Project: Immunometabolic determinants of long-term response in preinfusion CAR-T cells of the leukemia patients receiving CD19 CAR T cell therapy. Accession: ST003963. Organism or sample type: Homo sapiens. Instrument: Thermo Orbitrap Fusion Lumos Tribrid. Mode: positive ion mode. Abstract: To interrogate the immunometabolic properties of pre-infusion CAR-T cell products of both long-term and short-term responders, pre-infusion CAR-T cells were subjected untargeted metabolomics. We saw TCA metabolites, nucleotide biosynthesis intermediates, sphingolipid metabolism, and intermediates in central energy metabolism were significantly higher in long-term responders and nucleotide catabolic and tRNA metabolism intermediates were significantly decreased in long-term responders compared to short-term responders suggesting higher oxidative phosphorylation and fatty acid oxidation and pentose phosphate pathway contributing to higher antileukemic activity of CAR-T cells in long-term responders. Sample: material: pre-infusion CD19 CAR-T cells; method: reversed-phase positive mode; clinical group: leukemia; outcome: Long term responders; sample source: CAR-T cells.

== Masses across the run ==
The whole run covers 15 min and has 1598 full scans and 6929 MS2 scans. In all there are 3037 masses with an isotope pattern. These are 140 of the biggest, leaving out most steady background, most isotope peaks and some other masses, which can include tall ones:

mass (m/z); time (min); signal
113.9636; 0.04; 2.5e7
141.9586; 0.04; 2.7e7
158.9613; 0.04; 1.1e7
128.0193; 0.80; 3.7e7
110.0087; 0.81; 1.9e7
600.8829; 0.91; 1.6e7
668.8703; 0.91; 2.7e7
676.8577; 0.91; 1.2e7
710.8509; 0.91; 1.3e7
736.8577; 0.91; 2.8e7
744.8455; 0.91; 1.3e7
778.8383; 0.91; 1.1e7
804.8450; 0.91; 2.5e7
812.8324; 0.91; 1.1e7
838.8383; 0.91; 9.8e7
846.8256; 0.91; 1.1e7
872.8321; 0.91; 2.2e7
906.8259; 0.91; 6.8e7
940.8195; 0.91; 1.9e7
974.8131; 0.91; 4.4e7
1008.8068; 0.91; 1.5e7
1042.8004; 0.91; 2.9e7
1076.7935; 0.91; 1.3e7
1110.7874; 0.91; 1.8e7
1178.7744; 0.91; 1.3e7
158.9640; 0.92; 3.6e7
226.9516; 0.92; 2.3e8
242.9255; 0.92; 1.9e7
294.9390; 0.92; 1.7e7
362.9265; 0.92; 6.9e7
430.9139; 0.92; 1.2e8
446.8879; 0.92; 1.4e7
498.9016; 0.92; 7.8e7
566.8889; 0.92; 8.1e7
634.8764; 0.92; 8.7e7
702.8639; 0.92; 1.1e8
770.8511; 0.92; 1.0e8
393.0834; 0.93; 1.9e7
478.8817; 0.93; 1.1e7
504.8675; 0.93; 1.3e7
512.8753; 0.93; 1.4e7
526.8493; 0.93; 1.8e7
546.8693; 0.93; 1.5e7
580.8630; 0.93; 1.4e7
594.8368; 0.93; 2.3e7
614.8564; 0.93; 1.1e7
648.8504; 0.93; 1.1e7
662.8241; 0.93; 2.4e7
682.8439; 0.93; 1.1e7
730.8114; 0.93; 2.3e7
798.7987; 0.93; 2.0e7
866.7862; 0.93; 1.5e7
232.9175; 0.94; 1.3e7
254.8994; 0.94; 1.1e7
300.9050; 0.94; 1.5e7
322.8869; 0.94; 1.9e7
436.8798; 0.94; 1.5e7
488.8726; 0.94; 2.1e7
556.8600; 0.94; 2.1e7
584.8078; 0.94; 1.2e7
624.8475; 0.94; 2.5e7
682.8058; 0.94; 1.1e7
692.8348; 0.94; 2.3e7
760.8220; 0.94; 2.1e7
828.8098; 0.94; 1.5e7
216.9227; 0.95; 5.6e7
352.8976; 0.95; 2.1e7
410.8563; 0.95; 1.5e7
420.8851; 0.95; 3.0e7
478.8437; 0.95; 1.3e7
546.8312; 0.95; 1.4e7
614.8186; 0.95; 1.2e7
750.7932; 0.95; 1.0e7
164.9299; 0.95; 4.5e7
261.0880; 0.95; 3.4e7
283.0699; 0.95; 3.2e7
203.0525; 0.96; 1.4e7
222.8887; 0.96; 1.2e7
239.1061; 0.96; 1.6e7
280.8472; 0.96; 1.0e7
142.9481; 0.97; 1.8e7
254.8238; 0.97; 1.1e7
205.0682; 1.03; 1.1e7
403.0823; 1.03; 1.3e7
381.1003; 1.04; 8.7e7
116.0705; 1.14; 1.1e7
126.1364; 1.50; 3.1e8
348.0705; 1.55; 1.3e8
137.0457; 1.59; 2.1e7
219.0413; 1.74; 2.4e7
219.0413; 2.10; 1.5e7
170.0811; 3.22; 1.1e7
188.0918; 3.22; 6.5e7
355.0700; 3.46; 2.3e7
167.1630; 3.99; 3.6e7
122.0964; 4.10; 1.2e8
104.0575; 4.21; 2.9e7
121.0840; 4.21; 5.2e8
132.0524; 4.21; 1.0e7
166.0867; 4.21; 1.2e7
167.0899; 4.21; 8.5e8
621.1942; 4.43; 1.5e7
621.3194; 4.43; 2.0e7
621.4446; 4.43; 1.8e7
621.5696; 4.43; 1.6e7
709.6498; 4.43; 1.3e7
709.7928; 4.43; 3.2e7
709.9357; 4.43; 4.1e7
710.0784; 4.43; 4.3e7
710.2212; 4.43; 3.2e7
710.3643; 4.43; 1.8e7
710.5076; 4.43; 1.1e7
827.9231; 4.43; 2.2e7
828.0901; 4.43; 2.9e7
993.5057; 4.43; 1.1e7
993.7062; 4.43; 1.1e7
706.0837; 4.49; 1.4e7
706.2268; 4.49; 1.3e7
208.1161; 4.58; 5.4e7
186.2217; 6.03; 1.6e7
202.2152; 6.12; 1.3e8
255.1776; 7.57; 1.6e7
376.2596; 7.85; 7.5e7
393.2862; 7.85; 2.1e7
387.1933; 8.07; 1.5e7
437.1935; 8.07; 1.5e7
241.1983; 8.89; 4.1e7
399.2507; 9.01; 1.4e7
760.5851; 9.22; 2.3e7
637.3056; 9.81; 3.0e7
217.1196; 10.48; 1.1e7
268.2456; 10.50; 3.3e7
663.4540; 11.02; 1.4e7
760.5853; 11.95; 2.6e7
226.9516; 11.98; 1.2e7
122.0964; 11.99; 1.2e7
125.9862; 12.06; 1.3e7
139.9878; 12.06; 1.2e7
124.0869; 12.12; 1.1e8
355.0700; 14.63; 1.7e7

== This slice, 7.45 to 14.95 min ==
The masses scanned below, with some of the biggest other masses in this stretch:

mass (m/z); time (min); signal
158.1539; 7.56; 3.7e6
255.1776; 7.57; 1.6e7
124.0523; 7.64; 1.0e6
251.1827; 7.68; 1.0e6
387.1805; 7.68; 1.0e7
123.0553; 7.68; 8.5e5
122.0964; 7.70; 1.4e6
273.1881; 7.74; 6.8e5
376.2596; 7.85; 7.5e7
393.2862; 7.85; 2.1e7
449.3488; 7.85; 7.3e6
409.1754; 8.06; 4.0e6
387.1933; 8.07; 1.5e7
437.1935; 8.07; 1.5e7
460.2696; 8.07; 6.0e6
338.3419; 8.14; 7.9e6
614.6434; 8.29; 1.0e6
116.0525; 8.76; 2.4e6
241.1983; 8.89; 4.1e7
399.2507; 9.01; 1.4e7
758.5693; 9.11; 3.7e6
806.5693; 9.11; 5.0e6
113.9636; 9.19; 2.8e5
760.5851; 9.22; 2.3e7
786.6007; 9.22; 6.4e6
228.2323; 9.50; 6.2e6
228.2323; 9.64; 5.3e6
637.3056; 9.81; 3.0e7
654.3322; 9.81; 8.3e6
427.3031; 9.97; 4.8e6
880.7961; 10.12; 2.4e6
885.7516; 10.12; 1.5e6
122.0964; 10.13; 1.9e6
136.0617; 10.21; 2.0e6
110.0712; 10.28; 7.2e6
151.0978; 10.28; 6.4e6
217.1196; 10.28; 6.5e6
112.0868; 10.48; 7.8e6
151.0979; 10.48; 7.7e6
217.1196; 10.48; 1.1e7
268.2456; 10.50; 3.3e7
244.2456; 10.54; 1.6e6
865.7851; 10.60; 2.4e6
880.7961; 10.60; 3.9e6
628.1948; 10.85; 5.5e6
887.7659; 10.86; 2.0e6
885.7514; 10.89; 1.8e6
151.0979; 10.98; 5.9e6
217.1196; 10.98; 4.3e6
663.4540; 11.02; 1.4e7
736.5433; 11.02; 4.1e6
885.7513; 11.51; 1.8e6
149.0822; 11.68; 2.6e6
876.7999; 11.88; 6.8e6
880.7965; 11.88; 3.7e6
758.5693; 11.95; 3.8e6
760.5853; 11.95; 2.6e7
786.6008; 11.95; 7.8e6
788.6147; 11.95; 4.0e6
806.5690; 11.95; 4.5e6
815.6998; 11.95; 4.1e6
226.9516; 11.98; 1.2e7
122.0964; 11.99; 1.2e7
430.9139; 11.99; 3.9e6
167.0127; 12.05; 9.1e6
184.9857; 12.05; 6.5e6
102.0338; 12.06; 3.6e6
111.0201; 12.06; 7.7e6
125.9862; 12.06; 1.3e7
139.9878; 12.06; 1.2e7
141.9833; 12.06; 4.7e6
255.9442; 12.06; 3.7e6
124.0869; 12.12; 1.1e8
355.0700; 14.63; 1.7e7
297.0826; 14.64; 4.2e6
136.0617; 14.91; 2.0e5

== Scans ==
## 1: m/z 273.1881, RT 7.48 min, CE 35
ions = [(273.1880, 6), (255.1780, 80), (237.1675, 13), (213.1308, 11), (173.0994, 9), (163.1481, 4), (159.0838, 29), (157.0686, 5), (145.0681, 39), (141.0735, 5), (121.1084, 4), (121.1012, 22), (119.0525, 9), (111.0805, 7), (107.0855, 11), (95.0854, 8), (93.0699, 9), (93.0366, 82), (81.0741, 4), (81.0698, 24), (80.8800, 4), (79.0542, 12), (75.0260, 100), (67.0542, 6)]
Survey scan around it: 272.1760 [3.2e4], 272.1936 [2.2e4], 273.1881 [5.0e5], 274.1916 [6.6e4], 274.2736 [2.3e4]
Precursor ion composition C15H29O2S+; no structure assigned.
Assigned peaks:
  67.0542: C5H7+
  75.0260: C3H7S+
  79.0542: C6H7+
  81.0698: C6H9+
  93.0366: C3H9OS+
  93.0699: C7H9+
  95.0854: C7H11+
  107.0855: C8H11+
  111.0805: C7H11O+
  119.0525: C5H11OS+
  121.1012: C9H13+
  141.0735: C8H13S+
  145.0681: C7H13OS+
  157.0686: C8H13OS+
  159.0838: C8H15OS+
  173.0994: C9H17OS+
  213.1308: C12H21OS+ (loss of C3H8O)
  237.1675: C15H25S+ (loss of 2 H2O)
  255.1780: C15H27OS+ (loss of H2O)
  273.1880: C15H29O2S+ (precursor)

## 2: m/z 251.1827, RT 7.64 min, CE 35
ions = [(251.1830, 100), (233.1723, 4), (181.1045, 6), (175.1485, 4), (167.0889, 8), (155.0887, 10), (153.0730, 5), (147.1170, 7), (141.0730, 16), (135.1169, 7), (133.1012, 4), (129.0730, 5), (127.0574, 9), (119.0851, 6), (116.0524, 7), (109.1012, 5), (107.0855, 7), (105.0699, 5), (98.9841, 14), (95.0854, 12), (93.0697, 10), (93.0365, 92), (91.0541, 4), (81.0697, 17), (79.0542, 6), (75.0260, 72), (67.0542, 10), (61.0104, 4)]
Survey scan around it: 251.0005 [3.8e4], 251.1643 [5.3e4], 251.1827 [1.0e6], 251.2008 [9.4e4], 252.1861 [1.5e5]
Small ions: 147.1170 C11H15+, 135.1169 C10H15+, 119.0851 C9H11+, 109.1012 C8H13+, 107.0855 C8H11+, 105.0699 C8H9+, 95.0854 C7H11+, 93.0697 C7H9+, 81.0697 C6H9+, 79.0542 C6H7+, 67.0542 C5H7+.

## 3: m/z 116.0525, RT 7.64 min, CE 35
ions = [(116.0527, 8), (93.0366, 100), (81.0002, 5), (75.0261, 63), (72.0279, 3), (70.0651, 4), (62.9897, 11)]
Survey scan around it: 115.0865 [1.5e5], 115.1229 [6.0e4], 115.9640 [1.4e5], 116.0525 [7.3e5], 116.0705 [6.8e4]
Likely aluminium adduct ion: AlC3H9N2O+. Estimated probability 0.74.

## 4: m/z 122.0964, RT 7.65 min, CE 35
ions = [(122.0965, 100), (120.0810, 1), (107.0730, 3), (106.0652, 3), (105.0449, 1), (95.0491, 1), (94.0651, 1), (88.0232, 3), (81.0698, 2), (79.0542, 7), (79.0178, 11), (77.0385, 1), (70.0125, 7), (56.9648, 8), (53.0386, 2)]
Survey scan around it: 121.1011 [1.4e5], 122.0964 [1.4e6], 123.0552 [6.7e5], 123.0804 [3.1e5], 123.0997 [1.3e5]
Likely formula C8H11N ([M+H]+, ion C8H12N+).

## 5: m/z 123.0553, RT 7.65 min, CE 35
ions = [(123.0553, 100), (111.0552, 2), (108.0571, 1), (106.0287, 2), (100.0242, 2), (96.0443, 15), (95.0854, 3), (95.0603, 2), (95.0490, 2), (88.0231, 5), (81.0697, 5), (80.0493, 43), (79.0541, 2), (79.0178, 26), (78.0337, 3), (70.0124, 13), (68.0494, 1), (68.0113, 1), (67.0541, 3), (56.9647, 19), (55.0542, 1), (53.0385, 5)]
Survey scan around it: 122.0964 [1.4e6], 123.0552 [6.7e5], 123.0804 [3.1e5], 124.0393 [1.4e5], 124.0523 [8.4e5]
Likely Nicotinamide, NC(=O)c1cccnc1 (C6H6N2O, [M+H]+). Estimated probability 0.87. The spectrum may be mixed.
Structure candidates for C6H6N2O [M+H]+, most likely first:
  Nicotinamide, NC(=O)c1cccnc1 87%
  not listed 13%
Assigned peaks:
  53.0385: C4H5+ (loss of C2H2N2O)
  67.0541: C5H7+ (loss of CN2O)
  78.0337: C5H4N+ (loss of CH3NO)
  79.0178: C5H3O+ (loss of CH4N2)
  80.0493: C5H6N+ (loss of HNCO)
  95.0603: C5H7N2+ (loss of CO)
  96.0443: C5H6NO+ (loss of HCN)
  123.0553: C6H7N2O+ (precursor)

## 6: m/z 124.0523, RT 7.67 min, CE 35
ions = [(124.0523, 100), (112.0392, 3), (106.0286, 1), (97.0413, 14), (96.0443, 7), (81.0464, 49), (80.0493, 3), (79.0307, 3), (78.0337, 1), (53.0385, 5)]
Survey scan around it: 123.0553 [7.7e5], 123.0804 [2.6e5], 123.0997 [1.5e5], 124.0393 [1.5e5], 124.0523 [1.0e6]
Mass differences fit HCN to 97.0413, HNCO to 81.0464. Small ions: 96.0443 C5H6NO+, 80.0493 C5H6N+, 53.0385 C4H5+. Tentative formulas, best first: C3H11NO2P+ 0.09.

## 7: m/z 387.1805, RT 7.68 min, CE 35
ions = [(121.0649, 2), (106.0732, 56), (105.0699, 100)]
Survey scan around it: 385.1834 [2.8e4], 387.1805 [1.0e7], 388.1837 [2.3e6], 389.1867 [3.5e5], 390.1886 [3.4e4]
Likely formula C22H26O6 ([M+H]+, ion C22H27O6+). Estimated probability 0.84.
Structure candidates for C22H26O6 [M+H]+, most likely first:
  Cc1ccc(C2OC3COC(c4ccc(C)cc4)OC3C(C(O)CO)O2)cc1 49%
  Cc1ccc(C2OCC(C3OC(c4ccc(C)cc4)OC3C(O)CO)O2)cc1 5%
  Cc1ccc(C2OCC(C(O)C(O)C3COC(c4ccc(C)cc4)O3)O2)cc1 3%
  not listed 43%
Assigned peaks:
  105.0699: C8H9+

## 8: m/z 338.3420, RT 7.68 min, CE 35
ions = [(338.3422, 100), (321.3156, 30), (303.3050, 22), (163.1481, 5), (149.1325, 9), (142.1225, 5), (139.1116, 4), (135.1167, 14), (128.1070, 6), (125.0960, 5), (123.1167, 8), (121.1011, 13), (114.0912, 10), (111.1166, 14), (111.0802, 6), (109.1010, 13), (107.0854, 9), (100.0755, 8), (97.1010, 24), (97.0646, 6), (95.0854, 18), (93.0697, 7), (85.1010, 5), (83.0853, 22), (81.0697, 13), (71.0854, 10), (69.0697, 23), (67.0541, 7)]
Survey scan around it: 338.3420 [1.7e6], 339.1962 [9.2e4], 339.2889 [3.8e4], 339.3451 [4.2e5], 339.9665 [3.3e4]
Likely formula C22H43NO ([M+H]+, ion C22H44NO+). Estimated probability 0.97.
Assigned peaks:
  67.0541: C5H7+
  69.0697: C5H9+
  71.0854: C5H11+
  81.0697: C6H9+
  83.0853: C6H11+
  85.1010: C6H13+
  93.0697: C7H9+
  95.0854: C7H11+
  97.0646: C6H9O+
  97.1010: C7H13+
  100.0755: C5H10NO+
  107.0854: C8H11+
  109.1010: C8H13+
  111.0802: C7H11O+
  111.1166: C8H15+
  114.0912: C6H12NO+
  121.1011: C9H13+
  123.1167: C9H15+
  125.0960: C8H13O+
  128.1070: C7H14NO+
  135.1167: C10H15+
  139.1116: C9H15O+
  142.1225: C8H16NO+
  149.1325: C11H17+
  163.1481: C12H19+
  303.3050: C22H39+ (loss of H2O + NH3)
  321.3156: C22H41O+ (loss of NH3)
  338.3422: C22H44NO+ (precursor)

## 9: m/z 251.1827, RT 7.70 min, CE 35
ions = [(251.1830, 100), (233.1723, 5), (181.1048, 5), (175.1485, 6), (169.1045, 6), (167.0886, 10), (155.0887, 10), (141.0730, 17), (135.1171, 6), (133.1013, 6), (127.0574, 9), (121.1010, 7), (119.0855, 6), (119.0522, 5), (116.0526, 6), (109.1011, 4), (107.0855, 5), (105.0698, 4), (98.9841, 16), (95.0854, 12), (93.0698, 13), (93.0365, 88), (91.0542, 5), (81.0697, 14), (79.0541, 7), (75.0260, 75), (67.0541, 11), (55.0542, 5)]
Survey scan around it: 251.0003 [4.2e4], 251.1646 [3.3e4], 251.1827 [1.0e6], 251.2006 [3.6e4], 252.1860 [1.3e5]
Small ions: 135.1171 C10H15+, 133.1013 C10H13+, 121.1010 C9H13+, 119.0855 C9H11+, 109.1011 C8H13+, 107.0855 C8H11+, 105.0698 C8H9+, 95.0854 C7H11+, 93.0698 C7H9+, 91.0542 C7H7+, 81.0697 C6H9+, 79.0541 C6H7+, 67.0541 C5H7+, 55.0542 C4H7+.

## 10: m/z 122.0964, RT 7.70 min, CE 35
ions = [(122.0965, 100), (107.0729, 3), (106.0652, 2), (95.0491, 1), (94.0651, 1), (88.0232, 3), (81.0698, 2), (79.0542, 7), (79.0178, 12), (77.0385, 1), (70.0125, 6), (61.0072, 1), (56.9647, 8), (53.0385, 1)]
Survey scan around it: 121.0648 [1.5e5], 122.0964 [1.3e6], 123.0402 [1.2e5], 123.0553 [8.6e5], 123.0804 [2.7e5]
Likely formula C8H11N ([M+H]+, ion C8H12N+).

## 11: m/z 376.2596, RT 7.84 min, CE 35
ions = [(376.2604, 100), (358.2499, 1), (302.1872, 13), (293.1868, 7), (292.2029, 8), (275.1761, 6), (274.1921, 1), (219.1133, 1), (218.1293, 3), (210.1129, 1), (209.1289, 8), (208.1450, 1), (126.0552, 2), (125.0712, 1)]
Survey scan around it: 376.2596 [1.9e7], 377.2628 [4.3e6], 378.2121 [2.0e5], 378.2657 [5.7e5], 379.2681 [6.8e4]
The ion is C21H34N3O3+. Estimated probability 0.94.
Assigned peaks:
  125.0712: C6H9N2O+
  126.0552: C6H8NO2+
  208.1450: C11H18N3O+
  209.1289: C11H17N2O2+
  210.1129: C11H16NO3+
  218.1293: C12H16N3O+
  219.1133: C12H15N2O2+
  275.1761: C16H23N2O2+
  293.1868: C16H25N2O3+ (loss of C5H9N)
  358.2499: C21H32N3O2+ (loss of H2O)
  376.2604: C21H34N3O3+ (precursor)

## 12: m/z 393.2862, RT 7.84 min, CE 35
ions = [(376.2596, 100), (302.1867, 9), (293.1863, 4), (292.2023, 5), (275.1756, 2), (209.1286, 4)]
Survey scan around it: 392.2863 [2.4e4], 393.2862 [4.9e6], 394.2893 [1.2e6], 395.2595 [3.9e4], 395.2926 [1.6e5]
[M+NH4]+ of C21H33N3O3; best candidate, uncertain: CC(C)(C)C(=O)Nc1cc(NC(=O)C(C)(C)C)cc(NC(=O)C(C)(C)C)c1. Estimated probability 0.66.
Structure candidates for C21H33N3O3 [M+NH4]+, most likely first:
  CC(C)(C)C(=O)Nc1cc(NC(=O)C(C)(C)C)cc(NC(=O)C(C)(C)C)c1 66%
  N-[3,5-bis(2-methylbutanoylamino)phenyl]-2-methylbutanamide, CCC(C)C(=O)Nc1cc(NC(=O)C(C)CC)cc(NC(=O)C(C)CC)c1 5%
  not listed 29%
Assigned peaks:
  292.2023: C16H26N3O2+
  293.1863: C16H25N2O3+
  376.2596: C21H34N3O3+ (loss of NH3)

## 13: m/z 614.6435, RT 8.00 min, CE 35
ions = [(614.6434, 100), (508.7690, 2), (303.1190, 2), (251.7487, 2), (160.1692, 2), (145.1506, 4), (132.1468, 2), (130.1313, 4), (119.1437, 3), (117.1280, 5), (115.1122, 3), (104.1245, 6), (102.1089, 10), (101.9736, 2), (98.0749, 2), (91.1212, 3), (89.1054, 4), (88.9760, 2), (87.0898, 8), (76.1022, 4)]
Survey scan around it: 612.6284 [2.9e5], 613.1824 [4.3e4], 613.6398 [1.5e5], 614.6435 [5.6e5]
Small ions: 160.1692 C9H22NO+, 117.1280 C7H17O+, 115.1122 C7H15O+.

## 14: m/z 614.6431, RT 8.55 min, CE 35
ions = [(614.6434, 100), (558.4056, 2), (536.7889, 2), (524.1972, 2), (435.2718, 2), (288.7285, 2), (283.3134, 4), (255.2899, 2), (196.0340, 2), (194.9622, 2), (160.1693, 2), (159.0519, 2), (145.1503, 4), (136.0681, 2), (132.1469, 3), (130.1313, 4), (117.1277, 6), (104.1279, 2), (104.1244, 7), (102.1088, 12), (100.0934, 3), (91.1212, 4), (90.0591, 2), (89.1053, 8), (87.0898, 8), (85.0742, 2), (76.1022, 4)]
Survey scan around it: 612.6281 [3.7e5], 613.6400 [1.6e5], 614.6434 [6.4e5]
Small ions: 160.1693 C9H22NO+, 117.1277 C7H17O+.

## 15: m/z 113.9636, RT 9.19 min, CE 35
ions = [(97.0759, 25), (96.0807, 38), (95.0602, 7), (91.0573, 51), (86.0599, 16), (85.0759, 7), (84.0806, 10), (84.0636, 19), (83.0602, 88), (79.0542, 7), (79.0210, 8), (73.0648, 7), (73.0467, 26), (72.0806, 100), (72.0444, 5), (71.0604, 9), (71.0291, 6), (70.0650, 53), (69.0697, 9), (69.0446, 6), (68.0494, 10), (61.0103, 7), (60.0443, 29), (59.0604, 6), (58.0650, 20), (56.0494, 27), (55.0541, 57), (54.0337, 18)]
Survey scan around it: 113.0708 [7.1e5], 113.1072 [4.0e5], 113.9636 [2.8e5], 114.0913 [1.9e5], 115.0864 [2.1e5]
Unknown. The spectrum may be mixed.

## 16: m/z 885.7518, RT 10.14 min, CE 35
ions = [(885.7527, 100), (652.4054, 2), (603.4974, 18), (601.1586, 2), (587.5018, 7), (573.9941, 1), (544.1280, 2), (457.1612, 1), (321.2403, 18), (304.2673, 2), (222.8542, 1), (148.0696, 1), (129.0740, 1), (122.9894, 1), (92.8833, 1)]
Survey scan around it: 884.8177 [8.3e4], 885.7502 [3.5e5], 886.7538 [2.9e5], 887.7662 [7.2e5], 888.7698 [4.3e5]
Best ion formula, uncertain: C54H102NaO7+. Estimated probability 0.76.
Assigned peaks:
  321.2403: C18H34NaO3+
  885.7527: C54H102NaO7+ (precursor)

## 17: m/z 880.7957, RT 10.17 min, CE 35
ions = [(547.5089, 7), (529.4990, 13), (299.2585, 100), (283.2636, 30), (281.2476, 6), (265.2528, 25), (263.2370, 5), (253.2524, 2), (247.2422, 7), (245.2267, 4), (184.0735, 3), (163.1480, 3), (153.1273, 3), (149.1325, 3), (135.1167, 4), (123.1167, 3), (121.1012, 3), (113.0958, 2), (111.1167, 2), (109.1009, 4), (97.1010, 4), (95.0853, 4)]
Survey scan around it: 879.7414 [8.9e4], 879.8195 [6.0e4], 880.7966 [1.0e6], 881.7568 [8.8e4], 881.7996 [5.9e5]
Best ion formula, uncertain: C54H106NO7+. Another ion of the same compound would help confirm this. Estimated probability 0.75.
Assigned peaks:
  97.1010: C7H13+
  135.1167: C10H15+
  245.2267: C18H29+
  247.2422: C18H31+
  263.2370: C18H31O+
  265.2528: C18H33O+
  281.2476: C18H33O2+
  283.2636: C18H35O2+
  299.2585: C18H35O3+
  547.5089: C36H67O3+

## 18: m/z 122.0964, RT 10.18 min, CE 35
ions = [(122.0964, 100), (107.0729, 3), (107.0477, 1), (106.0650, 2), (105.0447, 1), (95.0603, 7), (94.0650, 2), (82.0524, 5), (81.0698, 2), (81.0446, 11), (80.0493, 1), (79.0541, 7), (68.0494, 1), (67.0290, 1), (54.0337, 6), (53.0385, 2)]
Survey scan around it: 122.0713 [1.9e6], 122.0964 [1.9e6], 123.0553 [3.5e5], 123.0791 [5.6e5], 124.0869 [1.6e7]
Likely formula C8H11N ([M+H]+, ion C8H12N+). Estimated probability 1.00. The spectrum may be mixed.
Structure candidates for C8H11N [M+H]+, most likely first:
  2,4,6-Trimethylpyridine, Cc1cc(C)nc(C)c1 46%
  2,3,6-trimethylpyridine, Cc1ccc(C)c(C)n1 6%
  not listed 48%
Assigned peaks:
  53.0385: C4H5+ (loss of C4H7N)
  54.0337: C3H4N+ (loss of C5H8)
  68.0494: C4H6N+ (loss of C4H6)
  79.0541: C6H7+ (loss of C2H5N)
  80.0493: C5H6N+ (loss of C3H6)
  81.0698: C6H9+ (loss of C2H3N)
  94.0650: C6H8N+ (loss of C2H4)
  106.0650: C7H8N+ (loss of CH4)
  107.0729: C7H9N+•
  122.0964: C8H12N+ (precursor)

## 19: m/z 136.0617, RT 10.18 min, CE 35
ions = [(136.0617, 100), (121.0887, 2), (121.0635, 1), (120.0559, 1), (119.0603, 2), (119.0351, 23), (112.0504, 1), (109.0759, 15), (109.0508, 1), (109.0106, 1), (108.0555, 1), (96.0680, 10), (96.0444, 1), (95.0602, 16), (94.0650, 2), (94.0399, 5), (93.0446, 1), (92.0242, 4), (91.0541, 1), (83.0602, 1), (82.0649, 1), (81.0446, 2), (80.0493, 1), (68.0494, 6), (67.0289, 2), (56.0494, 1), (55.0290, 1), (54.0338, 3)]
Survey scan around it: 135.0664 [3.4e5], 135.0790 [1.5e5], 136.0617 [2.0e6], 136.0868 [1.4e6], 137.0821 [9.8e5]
The ion is C5H6N5+.

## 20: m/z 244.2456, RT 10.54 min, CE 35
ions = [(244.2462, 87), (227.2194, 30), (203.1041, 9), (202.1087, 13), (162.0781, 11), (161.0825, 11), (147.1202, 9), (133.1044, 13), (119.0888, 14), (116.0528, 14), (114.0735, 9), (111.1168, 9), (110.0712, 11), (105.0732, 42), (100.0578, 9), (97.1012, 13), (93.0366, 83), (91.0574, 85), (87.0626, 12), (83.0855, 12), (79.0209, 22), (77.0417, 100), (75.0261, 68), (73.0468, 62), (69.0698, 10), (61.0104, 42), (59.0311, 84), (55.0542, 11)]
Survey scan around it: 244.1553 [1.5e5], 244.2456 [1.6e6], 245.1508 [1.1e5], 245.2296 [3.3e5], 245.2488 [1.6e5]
Mass differences fit NH3 to 227.2194.

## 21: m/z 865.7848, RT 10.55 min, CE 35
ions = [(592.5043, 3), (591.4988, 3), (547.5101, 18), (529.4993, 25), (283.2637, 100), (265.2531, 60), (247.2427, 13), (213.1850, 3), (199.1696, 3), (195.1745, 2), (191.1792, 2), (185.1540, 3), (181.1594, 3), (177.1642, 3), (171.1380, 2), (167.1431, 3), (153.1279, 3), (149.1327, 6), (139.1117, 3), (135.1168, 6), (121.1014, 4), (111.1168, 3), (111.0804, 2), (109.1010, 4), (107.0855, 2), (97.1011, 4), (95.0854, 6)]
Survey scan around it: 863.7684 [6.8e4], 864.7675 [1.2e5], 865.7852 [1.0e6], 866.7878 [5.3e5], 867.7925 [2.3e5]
Small ions: 149.1327 C11H17+, 135.1168 C10H15+, 95.0854 C7H11+.

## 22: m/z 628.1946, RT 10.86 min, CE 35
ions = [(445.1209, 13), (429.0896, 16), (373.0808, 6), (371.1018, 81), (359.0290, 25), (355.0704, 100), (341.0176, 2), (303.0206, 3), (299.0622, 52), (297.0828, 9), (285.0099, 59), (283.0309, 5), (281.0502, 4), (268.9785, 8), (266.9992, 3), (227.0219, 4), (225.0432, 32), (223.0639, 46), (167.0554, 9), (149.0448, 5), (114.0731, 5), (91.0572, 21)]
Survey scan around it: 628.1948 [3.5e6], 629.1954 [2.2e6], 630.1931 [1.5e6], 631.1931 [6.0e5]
Reads as siloxane background ion. Estimated probability 0.95.

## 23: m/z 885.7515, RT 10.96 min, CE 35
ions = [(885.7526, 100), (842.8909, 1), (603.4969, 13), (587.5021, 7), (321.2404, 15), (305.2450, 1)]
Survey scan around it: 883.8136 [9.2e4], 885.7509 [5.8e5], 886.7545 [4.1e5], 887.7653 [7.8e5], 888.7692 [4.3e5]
Best ion formula, uncertain: C54H102NaO7+. Estimated probability 0.76.
Assigned peaks:
  321.2404: C18H34NaO3+
  885.7526: C54H102NaO7+ (precursor)

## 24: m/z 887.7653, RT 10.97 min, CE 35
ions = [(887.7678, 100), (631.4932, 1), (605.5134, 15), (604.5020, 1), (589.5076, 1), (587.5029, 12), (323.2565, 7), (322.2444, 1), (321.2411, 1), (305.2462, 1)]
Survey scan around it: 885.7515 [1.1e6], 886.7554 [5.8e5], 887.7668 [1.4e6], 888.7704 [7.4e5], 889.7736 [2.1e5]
Best ion formula, uncertain: C54H104NaO7+. Another ion of the same compound would help confirm this. Estimated probability 0.62.
Assigned peaks:
  323.2565: C18H36NaO3+
  587.5029: C36H68NaO4+
  887.7678: C54H104NaO7+ (precursor)

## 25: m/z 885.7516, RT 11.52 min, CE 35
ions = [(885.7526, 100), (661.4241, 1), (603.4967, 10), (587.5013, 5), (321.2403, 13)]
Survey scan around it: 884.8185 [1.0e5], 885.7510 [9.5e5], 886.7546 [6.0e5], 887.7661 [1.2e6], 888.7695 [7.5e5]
Best ion formula, uncertain: C54H102NaO7+. Estimated probability 0.76.
Assigned peaks:
  321.2403: C18H34NaO3+
  885.7526: C54H102NaO7+ (precursor)

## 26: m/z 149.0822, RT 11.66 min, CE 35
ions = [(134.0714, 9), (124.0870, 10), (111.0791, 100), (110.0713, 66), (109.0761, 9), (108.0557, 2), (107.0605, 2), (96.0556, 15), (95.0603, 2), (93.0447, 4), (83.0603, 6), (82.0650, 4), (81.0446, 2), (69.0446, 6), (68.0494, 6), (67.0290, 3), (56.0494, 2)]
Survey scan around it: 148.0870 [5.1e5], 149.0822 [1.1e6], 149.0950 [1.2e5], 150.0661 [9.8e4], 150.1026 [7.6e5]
Best ion formula, uncertain: C7H9N4+.

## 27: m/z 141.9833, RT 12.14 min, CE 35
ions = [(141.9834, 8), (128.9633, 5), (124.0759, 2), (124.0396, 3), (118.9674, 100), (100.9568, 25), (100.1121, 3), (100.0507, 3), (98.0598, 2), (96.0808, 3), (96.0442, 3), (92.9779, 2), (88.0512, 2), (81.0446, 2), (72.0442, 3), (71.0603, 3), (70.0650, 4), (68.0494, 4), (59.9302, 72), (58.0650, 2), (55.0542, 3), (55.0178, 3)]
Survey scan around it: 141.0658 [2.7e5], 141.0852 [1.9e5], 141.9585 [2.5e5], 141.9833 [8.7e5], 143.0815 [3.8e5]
Reads as inorganic or metal-containing ion. This scan alone may not settle the call. Estimated probability 0.78.

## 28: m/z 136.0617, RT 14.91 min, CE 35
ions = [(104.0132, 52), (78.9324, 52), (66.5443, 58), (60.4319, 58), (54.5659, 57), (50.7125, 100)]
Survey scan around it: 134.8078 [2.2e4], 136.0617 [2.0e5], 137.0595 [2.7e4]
The ion is C5H6N5+. This scan alone may not settle the call. Much of the strong signal is not assigned to this ion.

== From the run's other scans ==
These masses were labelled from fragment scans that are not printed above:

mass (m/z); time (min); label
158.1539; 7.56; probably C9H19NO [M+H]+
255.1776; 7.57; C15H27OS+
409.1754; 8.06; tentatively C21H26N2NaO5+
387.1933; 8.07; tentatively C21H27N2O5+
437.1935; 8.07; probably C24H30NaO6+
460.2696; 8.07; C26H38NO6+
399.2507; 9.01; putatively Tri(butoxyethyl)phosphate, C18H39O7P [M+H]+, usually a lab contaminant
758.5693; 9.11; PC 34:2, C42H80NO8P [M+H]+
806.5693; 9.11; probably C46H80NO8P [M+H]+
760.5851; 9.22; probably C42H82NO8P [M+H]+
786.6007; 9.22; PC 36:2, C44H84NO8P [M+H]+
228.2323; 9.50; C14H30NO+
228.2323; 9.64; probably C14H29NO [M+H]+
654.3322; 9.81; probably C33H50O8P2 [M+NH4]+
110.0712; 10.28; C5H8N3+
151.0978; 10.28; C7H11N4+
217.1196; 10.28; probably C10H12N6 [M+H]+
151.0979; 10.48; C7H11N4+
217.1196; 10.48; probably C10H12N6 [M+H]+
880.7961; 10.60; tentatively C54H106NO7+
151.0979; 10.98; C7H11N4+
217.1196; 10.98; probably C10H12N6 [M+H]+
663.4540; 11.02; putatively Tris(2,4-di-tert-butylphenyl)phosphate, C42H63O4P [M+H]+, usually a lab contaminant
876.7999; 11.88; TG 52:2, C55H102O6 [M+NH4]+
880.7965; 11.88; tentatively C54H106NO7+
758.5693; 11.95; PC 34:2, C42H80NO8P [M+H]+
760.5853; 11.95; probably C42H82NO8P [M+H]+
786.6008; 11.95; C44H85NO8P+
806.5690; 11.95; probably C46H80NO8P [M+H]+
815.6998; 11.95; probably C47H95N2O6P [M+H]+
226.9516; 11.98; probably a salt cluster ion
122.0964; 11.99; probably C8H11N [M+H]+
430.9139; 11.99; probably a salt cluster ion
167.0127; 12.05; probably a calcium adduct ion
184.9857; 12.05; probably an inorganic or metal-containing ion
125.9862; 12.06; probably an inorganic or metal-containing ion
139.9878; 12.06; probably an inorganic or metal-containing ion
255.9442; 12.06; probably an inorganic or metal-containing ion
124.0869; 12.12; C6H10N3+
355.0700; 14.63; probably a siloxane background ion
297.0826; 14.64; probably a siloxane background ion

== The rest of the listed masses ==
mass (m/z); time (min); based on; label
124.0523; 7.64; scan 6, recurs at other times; unlabelled (perhaps background, or a peak's tail)
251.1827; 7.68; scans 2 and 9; unlabelled
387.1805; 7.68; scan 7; probably C22H26O6 [M+H]+
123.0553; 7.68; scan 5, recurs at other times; likely Nicotinamide, C6H6N2O [M+H]+ (the spectrum may be mixed) (perhaps background, or a peak's tail)
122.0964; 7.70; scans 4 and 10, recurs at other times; probably C8H11N [M+H]+ (perhaps background, or a peak's tail)
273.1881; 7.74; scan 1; C15H29O2S+
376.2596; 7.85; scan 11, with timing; probably [M+H]+ of the molecule that gives 393.2862 (C21H33N3O3), usually a lab contaminant
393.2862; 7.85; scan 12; tentatively CC(C)(C)C(=O)Nc1cc(NC(=O)C(C)(C)C)cc(NC(=O)C(C)(C)C)c1, C21H33N3O3 [M+NH4]+, usually a lab contaminant
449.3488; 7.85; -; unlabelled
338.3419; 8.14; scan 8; probably C22H43NO [M+H]+
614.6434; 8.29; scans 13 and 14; unlabelled
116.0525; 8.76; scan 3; probably an aluminium adduct ion
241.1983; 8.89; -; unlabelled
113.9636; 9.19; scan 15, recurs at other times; unlabelled (perhaps background, or a peak's tail)
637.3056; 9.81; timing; probably [M+H]+ of the molecule that gives 654.3322 (C33H50O8P2)
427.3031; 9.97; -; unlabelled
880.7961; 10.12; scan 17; tentatively C54H106NO7+
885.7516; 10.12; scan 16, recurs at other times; tentatively C54H102NaO7+ (perhaps background, or a peak's tail)
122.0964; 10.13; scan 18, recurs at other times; probably C8H11N [M+H]+ (the spectrum may be mixed) (perhaps background, or a peak's tail)
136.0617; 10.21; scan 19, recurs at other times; probably C5H6N5+ (perhaps background, or a peak's tail)
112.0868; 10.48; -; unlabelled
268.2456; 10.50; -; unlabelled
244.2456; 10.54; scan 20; unlabelled
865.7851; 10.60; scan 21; unlabelled
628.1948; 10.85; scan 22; probably a siloxane background ion
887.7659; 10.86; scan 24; tentatively C54H104NaO7+
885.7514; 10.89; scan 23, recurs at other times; tentatively C54H102NaO7+ (perhaps background, or a peak's tail)
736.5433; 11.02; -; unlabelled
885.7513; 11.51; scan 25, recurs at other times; tentatively C54H102NaO7+ (perhaps background, or a peak's tail)
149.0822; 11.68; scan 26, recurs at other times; tentatively C7H9N4+ (perhaps background, or a peak's tail)
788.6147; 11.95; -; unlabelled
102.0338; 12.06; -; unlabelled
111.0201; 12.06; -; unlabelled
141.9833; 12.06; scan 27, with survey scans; probably an isotope peak of 139.9878
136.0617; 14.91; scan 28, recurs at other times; probably C5H6N5+ (the spectrum may be mixed) (perhaps background, or a peak's tail)

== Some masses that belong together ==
- At 7.85 min, 2 masses probably come from one molecule, tentatively CC(C)(C)C(=O)Nc1cc(NC(=O)C(C)(C)C)cc(NC(=O)C(C)(C)C)c1 (C21H33N3O3), usually a lab contaminant: 393.2862 [M+NH4]+ and 376.2596 [M+H]+.
- At 9.81 min, 2 masses probably come from one molecule, C33H50O8P2: 654.3322 [M+NH4]+ and 637.3056 [M+H]+.